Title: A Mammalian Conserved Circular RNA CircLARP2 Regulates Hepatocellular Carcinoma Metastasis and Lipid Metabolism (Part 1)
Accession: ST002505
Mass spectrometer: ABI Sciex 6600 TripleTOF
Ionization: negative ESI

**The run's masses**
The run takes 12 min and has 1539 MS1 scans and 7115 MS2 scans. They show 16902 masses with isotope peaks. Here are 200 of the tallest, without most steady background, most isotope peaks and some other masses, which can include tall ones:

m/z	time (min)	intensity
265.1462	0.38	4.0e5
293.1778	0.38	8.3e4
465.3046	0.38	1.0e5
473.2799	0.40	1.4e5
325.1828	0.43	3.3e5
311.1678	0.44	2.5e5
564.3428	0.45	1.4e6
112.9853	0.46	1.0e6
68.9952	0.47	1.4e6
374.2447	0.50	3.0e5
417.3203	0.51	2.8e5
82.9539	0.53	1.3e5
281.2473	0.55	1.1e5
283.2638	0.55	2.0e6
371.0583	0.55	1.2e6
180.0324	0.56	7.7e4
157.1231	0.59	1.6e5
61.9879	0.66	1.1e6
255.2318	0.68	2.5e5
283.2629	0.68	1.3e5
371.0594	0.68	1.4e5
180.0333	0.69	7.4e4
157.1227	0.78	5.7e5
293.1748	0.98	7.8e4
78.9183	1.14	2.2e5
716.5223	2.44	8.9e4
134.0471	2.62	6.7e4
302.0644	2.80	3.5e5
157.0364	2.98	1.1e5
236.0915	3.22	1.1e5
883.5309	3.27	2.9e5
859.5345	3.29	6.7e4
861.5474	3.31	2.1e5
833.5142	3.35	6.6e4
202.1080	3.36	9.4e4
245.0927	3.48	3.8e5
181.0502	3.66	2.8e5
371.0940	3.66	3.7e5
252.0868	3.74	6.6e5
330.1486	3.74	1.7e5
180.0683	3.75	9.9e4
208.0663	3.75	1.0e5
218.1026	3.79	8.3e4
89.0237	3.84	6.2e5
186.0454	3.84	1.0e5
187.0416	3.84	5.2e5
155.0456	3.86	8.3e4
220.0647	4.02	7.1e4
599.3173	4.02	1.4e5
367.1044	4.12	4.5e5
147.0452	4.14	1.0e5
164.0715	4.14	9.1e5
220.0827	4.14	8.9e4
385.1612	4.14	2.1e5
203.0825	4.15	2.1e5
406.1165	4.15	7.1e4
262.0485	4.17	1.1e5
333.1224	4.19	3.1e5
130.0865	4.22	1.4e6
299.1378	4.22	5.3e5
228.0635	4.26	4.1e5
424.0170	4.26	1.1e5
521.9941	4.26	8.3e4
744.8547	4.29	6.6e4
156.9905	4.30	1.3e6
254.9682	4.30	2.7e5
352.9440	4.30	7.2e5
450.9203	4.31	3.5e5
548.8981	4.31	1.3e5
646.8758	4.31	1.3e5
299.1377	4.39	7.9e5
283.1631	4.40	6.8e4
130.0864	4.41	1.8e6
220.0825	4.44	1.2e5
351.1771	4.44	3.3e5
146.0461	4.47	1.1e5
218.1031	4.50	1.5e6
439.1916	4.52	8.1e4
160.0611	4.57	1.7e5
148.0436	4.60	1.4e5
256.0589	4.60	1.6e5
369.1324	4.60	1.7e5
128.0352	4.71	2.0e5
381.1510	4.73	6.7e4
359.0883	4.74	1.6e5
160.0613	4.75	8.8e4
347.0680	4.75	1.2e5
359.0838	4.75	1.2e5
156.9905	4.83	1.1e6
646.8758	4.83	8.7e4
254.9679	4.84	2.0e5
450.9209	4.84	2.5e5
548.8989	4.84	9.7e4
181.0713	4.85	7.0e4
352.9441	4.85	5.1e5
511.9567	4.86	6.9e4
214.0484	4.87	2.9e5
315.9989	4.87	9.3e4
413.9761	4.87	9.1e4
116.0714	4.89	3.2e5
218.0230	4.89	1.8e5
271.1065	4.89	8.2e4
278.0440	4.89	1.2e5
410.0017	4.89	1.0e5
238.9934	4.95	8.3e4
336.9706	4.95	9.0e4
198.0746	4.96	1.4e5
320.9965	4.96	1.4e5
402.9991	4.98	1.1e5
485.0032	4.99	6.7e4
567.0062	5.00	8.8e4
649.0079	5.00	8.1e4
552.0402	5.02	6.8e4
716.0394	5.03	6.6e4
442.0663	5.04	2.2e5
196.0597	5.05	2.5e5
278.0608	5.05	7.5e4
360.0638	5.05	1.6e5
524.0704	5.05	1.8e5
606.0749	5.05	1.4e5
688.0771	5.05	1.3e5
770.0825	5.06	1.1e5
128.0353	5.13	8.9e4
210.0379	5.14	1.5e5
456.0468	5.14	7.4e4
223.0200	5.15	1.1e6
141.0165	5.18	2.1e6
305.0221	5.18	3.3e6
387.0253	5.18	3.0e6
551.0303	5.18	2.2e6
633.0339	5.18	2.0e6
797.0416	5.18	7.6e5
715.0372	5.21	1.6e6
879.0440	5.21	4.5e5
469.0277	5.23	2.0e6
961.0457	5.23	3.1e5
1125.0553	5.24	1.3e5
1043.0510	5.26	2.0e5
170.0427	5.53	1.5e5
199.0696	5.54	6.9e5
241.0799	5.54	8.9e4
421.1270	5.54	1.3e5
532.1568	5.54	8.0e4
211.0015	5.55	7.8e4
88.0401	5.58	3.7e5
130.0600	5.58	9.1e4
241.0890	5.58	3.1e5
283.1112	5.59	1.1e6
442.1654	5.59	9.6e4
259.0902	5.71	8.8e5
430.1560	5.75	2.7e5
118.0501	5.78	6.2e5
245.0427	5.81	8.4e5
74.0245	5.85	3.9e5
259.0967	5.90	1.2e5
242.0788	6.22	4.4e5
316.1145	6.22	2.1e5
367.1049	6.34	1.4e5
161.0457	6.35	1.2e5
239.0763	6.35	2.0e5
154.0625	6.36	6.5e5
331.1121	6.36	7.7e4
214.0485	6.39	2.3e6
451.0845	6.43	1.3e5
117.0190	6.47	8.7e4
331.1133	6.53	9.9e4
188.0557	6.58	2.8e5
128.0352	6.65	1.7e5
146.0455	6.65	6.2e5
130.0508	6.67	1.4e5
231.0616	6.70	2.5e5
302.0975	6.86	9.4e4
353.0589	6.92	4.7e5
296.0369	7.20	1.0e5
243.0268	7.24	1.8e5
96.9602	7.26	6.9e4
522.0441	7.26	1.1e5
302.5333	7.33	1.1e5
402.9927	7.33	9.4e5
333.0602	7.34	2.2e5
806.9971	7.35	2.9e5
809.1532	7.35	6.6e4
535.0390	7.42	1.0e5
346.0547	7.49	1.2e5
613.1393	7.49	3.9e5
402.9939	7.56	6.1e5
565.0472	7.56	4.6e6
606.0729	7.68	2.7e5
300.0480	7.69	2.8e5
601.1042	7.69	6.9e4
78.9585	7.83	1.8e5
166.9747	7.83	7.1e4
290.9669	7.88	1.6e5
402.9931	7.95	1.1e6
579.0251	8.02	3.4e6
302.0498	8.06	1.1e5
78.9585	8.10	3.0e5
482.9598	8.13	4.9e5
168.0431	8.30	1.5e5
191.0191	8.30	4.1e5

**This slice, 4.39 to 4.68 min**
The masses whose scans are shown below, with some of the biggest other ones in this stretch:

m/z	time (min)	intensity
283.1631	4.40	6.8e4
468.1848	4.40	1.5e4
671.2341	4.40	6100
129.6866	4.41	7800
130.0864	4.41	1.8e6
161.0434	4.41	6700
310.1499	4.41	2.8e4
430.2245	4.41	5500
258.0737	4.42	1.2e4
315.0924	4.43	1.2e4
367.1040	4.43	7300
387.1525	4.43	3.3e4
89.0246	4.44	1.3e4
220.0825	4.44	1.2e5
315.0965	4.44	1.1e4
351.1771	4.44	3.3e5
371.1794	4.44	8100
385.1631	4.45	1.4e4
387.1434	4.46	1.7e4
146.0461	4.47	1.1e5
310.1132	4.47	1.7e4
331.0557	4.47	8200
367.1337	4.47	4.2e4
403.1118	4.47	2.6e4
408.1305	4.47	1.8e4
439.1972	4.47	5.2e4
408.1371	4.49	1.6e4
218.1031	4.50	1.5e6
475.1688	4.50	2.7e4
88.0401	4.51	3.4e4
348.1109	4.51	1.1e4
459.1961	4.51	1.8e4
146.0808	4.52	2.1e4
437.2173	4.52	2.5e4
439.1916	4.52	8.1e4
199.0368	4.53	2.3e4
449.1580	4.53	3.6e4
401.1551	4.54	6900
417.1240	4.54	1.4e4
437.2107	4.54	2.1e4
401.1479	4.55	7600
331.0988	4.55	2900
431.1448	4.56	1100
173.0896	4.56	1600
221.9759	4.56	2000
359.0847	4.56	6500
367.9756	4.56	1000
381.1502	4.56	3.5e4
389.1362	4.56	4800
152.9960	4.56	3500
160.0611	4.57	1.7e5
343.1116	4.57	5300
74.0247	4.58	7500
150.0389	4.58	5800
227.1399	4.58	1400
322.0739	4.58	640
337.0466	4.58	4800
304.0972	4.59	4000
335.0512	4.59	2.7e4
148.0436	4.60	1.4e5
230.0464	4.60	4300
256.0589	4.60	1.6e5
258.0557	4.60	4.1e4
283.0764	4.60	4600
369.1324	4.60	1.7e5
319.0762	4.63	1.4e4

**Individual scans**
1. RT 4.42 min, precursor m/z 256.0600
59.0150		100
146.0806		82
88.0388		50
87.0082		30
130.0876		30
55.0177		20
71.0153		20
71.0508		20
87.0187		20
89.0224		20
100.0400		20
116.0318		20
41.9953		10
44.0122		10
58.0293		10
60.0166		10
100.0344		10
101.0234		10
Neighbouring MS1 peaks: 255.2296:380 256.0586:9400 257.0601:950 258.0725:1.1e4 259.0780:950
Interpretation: Tentative composition C8H15ClNO6-. A better scan would help confirm this.

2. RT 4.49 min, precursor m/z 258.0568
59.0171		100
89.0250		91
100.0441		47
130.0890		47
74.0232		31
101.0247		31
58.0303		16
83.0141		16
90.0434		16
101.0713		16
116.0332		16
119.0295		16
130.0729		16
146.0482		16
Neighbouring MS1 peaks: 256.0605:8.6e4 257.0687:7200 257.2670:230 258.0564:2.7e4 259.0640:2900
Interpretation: By mass alone: 101.0713 C4H9N2O-, 101.0247 C4H5O3-, 89.0250 C3H5O3-, 83.0141 C4H3O2-, 58.0303 C2H4NO-. No formula scored well. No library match.

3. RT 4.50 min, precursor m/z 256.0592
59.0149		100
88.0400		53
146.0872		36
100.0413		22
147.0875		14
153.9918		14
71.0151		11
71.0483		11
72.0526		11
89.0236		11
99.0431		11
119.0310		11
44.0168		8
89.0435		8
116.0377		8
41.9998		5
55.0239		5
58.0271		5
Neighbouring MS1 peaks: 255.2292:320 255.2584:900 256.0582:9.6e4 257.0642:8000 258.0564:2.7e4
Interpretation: Tentative composition C8H15ClNO6-. Confidence 0.71. Class: Organooxygen compounds. A better scan would help confirm this.
Assigned peaks:
153.9918: C3H5ClNO4- (C5H10O2 lost)
100.0413: C4H6NO2- (C4H9ClO4 lost)
89.0236: C3H5O3- (C5H10ClNO3 lost)
88.0400: C3H6NO2- (C5H9ClO4 lost)
71.0151: C3H3O2- (C5H12ClNO4 lost)
59.0149: C2H3O2- (C6H12ClNO4 lost)
41.9998: CNO-

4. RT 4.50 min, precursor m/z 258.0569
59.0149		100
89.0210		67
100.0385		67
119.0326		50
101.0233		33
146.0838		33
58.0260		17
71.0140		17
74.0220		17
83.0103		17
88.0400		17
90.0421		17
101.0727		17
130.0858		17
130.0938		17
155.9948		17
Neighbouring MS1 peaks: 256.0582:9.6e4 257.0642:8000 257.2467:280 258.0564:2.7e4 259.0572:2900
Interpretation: Tentative composition C8H15ClNO6-. The selected precursor is its M+2 isotope peak.

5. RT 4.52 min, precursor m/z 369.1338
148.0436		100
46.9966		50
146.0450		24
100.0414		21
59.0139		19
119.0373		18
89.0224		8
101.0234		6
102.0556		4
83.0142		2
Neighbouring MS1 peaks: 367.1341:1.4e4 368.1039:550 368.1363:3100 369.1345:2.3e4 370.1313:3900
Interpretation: By mass alone: 100.0414 C4H6NO2-, 59.0139 C2H3O2-. Tentative formulas, best first: C13H25N2O8S- 0.19. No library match.

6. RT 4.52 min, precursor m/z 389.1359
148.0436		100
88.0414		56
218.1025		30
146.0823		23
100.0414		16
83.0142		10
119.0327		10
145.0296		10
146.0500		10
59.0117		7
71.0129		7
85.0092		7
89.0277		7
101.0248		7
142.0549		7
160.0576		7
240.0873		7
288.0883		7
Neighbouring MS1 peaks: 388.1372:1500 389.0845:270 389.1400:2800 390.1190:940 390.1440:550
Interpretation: By mass alone: 146.0823 C6H12NO3-, 101.0248 C4H5O3-, 100.0414 C4H6NO2-, 88.0414 C3H6NO2-, 83.0142 C4H3O2-, 71.0129 C3H3O2-. No formula scored well. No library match.

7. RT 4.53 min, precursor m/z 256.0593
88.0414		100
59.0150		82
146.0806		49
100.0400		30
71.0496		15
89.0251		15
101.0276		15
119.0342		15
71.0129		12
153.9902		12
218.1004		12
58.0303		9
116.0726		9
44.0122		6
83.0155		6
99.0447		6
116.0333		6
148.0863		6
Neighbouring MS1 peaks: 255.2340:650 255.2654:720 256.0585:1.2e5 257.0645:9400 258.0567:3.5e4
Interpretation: [M+Cl]- of C8H15NO6; a weak lead is N-acetylglucosamine, CC(=O)NC1C(O)OC(CO)C(O)C1O or something close to it. Confidence 0.56. Class: Organooxygen compounds.
Assigned peaks:
153.9902: C3H5ClNO4- (C5H10O2 lost)
119.0342: C4H7O4- (C4H8ClNO2 lost)
116.0726: C5H10NO2- (C3H5ClO4 lost)
100.0400: C4H6NO2- (C4H9ClO4 lost)
99.0447: C5H7O2- (C3H8ClNO4 lost)
89.0251: C3H5O3- (C5H10ClNO3 lost)
88.0414: C3H6NO2- (C5H9ClO4 lost)
71.0496: C4H7O- (C4H8ClNO5 lost)
71.0129: C3H3O2- (C5H12ClNO4 lost)
59.0150: C2H3O2- (C6H12ClNO4 lost)
58.0303: C2H4NO- (C6H11ClO5 lost)
Candidates, with the chance of each:
N-acetylglucosamine, CC(=O)NC1C(O)OC(CO)C(O)C1O as [M+Cl]- 0.36
N-Acetyl-D-Mannosamine, CC(=O)NC(C=O)C(O)C(O)C(O)CO as [M+Cl]- 0.08
N-(2-chloroethyl)-2,3,4,5,6-pentahydroxyhexanamide, O=C(NCCCl)C(O)C(O)C(O)C(O)CO as [M-H]- 0.08
CC(=O)NC1C(O)OC(C(O)CO)C1O as [M+Cl]- (in silico) 0.03
other 0.45

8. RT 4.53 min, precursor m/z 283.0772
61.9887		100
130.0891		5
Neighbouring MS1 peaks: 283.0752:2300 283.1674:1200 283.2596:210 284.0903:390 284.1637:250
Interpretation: Elutes with scan 7, and the two masses fit one molecule, C8H15NO6, as [M+Cl]- there and [M+NO3]- here. From this scan alone: Tentative formulas, best first: C12H15N2O4S- 0.11. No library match.

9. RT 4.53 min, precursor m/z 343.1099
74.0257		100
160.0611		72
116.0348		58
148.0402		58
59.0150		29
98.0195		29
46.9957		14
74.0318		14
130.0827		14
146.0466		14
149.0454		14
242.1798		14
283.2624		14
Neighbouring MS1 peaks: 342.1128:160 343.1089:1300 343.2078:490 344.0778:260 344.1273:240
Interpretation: By mass alone: 116.0348 C4H6NO3-, 74.0257 C2H4NO2-, 59.0150 C2H3O2-. No formula scored well. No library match.

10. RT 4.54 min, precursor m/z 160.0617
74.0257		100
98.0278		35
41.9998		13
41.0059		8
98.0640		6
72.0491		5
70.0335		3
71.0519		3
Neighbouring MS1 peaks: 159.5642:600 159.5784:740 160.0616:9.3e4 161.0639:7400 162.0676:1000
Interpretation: Composition C6H10NO4-; not identified further. A better scan would help confirm this. Confidence 0.98.
Assigned peaks:
74.0257: C2H4NO2- (C4H6O2 lost)
41.9998: CNO- (C5H10O3 lost)

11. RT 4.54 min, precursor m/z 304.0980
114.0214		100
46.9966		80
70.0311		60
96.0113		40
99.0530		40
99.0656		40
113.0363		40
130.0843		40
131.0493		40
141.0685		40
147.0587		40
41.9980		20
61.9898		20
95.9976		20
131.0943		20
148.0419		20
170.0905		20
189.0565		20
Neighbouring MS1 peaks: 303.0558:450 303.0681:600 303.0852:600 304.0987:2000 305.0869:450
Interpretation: Composition C11H18N3O5S-; not identified further. Confidence 1.00. Class: Carboxylic acids and derivatives.
Assigned peaks:
147.0587: C5H11N2OS- (C6H7NO4 lost)
131.0493: C9H7O-
113.0363: C4H5N2O2- (C7H13NO3S lost)
96.0113: CH6NO2S-
70.0311: C3H4NO-
46.9966: CH3S-
41.9980: CNO-

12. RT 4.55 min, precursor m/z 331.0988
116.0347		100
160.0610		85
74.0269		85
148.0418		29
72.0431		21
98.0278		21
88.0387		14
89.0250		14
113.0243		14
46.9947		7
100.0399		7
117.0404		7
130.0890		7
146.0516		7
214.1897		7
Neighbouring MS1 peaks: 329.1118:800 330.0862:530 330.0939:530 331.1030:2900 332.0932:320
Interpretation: By mass alone: 116.0347 C4H6NO3-, 113.0243 C5H5O3-, 89.0250 C3H5O3-. No formula scored well. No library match.

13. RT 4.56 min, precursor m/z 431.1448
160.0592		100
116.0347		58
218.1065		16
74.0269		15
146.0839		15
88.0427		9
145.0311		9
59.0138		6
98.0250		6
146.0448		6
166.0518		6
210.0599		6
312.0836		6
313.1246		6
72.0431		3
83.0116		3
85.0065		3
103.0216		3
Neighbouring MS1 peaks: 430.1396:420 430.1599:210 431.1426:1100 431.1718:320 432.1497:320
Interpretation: By mass alone: 116.0347 C4H6NO3-, 98.0250 C4H4NO2-, 59.0138 C2H3O2-. No formula scored well. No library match.

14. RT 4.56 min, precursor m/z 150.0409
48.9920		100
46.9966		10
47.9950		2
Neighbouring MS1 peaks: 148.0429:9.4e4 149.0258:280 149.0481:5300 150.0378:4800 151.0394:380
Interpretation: Tentative composition C4H8NO5-. A better scan would help confirm this. Confidence 0.67.
Candidates for C4H9NO5 [M-H]-, with the chance of each:
2-amino-4-(trioxidanyl)butanoic acid, NC(CCOOO)C(=O)O 0.30
other 0.70

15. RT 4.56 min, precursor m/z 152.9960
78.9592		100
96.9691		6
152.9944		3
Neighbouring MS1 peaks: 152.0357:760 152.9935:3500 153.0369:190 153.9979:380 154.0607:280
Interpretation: Composition C3H6O5P-; not identified further. Confidence 0.99. Class: Organic phosphoric acids and derivatives.
Assigned peaks:
152.9944: C3H6O5P- precursor
96.9691: H2O4P- (C3H4O lost)
78.9592: O3P- (C3H6O2 lost)

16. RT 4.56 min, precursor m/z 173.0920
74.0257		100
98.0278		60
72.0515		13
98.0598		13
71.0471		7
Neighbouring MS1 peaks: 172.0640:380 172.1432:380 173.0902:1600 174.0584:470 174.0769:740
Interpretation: Tentative composition C7H13N2O3-. Confidence 0.54.
Assigned peaks:
74.0257: C2H4NO2- (C5H9NO lost)
Candidates for C7H14N2O3 [M-H]-, with the chance of each:
Theanine, CCNC(=O)CCC(N)C(=O)O 0.30
other 0.70

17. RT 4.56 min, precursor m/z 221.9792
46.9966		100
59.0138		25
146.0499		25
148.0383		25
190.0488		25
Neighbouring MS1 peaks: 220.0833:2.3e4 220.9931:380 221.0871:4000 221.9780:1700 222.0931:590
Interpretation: By mass alone: 59.0138 C2H3O2-. Tentative formulas, best first: C10H5ClNOS- 0.15. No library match. The spectrum may be mixed.

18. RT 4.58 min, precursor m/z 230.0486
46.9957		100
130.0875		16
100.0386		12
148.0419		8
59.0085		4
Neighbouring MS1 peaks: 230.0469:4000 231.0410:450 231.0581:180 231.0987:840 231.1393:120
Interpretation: Tentative formulas, best first: C9H12NO4S- 0.43. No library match.

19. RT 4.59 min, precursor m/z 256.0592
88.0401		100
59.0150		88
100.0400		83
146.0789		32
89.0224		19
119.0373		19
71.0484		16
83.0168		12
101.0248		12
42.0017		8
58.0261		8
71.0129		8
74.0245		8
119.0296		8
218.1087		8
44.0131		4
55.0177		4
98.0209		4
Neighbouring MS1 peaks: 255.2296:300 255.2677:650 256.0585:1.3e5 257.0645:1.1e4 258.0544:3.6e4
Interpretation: Ion C8H15ClNO6-, likely [M+Cl]- of C8H15NO6; structure open. Confidence 0.76. Class: Organooxygen compounds.
Assigned peaks:
101.0248: C4H5O3- (C4H10ClNO3 lost)
100.0400: C4H6NO2- (C4H9ClO4 lost)
88.0401: C3H6NO2- (C5H9ClO4 lost)
74.0245: C2H4NO2- (C6H11ClO4 lost)
71.0129: C3H3O2- (C5H12ClNO4 lost)
59.0150: C2H3O2- (C6H12ClNO4 lost)
Candidates, with the chance of each:
N-acetylglucosamine, CC(=O)NC1C(O)OC(CO)C(O)C1O as [M+Cl]- 0.22
N-(2-chloroethyl)-2,3,4,5,6-pentahydroxyhexanamide, O=C(NCCCl)C(O)C(O)C(O)C(O)CO as [M-H]- 0.08
N-Acetyl-D-Mannosamine, CC(=O)NC(C=O)C(O)C(O)C(O)CO as [M+Cl]- 0.08
other 0.62

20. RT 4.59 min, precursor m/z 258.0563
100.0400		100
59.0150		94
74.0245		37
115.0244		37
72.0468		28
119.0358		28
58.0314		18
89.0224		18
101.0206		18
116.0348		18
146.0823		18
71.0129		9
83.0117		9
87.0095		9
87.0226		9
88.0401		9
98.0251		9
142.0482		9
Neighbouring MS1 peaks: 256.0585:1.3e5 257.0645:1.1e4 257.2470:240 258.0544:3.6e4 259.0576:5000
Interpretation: Tentative composition C8H15ClNO6-. The selected precursor is its M+2 isotope peak. Confidence 0.63.

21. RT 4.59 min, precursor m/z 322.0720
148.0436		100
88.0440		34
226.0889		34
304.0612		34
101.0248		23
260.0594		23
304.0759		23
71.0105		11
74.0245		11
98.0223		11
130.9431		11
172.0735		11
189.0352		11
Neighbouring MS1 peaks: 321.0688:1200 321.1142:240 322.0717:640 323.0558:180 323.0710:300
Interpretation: Neutral losses: H2O to 304.0612. By mass alone: 101.0248 C4H5O3-, 74.0245 C2H4NO2-. No formula scored well. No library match.

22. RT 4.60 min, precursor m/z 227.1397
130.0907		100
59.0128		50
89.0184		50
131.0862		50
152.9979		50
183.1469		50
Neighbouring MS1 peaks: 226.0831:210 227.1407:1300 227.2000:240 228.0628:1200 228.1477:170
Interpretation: Tentative composition C11H19N2O3-. A better scan would help confirm this. Much of the strong signal is not assigned to this ion.

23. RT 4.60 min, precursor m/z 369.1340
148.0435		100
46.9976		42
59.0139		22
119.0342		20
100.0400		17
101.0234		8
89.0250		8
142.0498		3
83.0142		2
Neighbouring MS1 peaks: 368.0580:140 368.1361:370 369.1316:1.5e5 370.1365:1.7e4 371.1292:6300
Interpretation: By mass alone: 89.0250 C3H5O3-, 59.0139 C2H3O2-. No formula scored well. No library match.

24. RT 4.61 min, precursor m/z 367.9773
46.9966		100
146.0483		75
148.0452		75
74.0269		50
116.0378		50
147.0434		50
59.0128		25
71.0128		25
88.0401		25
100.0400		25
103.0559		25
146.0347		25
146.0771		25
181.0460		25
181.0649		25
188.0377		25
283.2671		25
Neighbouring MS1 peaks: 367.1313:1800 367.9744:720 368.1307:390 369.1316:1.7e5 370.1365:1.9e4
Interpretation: By mass alone: 103.0559 C8H7-, 88.0401 C3H6NO2-, 71.0128 C3H3O2-, 59.0128 C2H3O2-. Tentative formulas, best first: C9H11N3O7PS2- 0.11. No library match. The spectrum may be mixed.

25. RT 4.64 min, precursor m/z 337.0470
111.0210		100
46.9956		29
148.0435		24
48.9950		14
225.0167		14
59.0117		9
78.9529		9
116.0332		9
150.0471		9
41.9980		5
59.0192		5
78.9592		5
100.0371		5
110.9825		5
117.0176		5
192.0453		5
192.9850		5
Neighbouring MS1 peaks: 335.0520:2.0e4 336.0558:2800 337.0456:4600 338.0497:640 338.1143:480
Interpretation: Tentative composition C10H14N2O9P-. A better scan would help confirm this. Confidence 0.83.
Assigned peaks:
78.9592: O3P-
41.9980: CNO-

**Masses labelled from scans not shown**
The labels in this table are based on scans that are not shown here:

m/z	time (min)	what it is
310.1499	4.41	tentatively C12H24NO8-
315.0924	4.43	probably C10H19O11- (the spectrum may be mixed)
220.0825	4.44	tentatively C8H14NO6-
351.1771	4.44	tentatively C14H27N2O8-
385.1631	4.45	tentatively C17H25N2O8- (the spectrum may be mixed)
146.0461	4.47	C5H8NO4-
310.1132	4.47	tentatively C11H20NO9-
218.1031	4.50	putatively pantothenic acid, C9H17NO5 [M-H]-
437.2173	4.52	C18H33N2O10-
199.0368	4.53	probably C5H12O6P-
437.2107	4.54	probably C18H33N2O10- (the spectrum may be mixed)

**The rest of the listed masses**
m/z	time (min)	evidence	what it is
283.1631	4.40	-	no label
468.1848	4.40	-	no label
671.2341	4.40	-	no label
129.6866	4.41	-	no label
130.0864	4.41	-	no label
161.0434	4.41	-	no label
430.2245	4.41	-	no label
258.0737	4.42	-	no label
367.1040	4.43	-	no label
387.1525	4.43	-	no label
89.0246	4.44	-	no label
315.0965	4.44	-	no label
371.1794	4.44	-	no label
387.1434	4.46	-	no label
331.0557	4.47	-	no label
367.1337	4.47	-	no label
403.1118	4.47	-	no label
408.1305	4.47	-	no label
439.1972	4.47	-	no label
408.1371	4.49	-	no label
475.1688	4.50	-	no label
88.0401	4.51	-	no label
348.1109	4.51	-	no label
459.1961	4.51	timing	probably [2M+Na-2H]- of the molecule that gives 218.1031 (putatively pantothenic acid)
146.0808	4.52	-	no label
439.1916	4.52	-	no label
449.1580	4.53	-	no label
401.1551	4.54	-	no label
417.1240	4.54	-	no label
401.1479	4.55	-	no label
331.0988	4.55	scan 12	no label
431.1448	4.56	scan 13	no label
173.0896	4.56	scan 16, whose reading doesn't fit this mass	no label
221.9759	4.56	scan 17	no label
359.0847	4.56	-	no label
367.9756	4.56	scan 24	no label
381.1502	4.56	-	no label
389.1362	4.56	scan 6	no label
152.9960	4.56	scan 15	C3H6O5P-
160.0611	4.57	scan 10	probably C6H10NO4-
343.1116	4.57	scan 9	no label
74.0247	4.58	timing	probably an in-source fragment of the molecule that gives 160.0611 (C6H10NO4-)
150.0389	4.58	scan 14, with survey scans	probably an isotope peak of 148.0436, and not the ion that its scan alone suggests
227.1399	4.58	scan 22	tentatively C11H19N2O3- (the spectrum may be mixed)
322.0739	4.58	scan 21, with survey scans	probably an isotope peak of 319.0762
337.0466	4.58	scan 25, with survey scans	probably an isotope peak of 335.0512, and not the ion that its scan alone suggests
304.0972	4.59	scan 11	C11H18N3O5S-
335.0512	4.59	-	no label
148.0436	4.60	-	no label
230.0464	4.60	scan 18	no label
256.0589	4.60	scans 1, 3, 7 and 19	tentatively N-acetylglucosamine or an isomer, C8H15NO6 [M+Cl]-
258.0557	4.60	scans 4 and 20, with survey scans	probably an isotope peak of 256.0589
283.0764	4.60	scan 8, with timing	probably [M+NO3]- of the molecule that gives 256.0589 (tentatively N-acetylglucosamine or an isomer)
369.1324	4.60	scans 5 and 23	no label
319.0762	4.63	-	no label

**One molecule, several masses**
- At 4.50 min, 2 masses probably come from one molecule, putatively pantothenic acid (C9H17NO5): 218.1031 [M-H]- and 459.1961 [2M+Na-2H]-.
- At 4.60 min, 2 masses probably come from one molecule, tentatively N-acetylglucosamine or an isomer (C8H15NO6): 256.0589 [M+Cl]- and 283.0764 [M+NO3]-.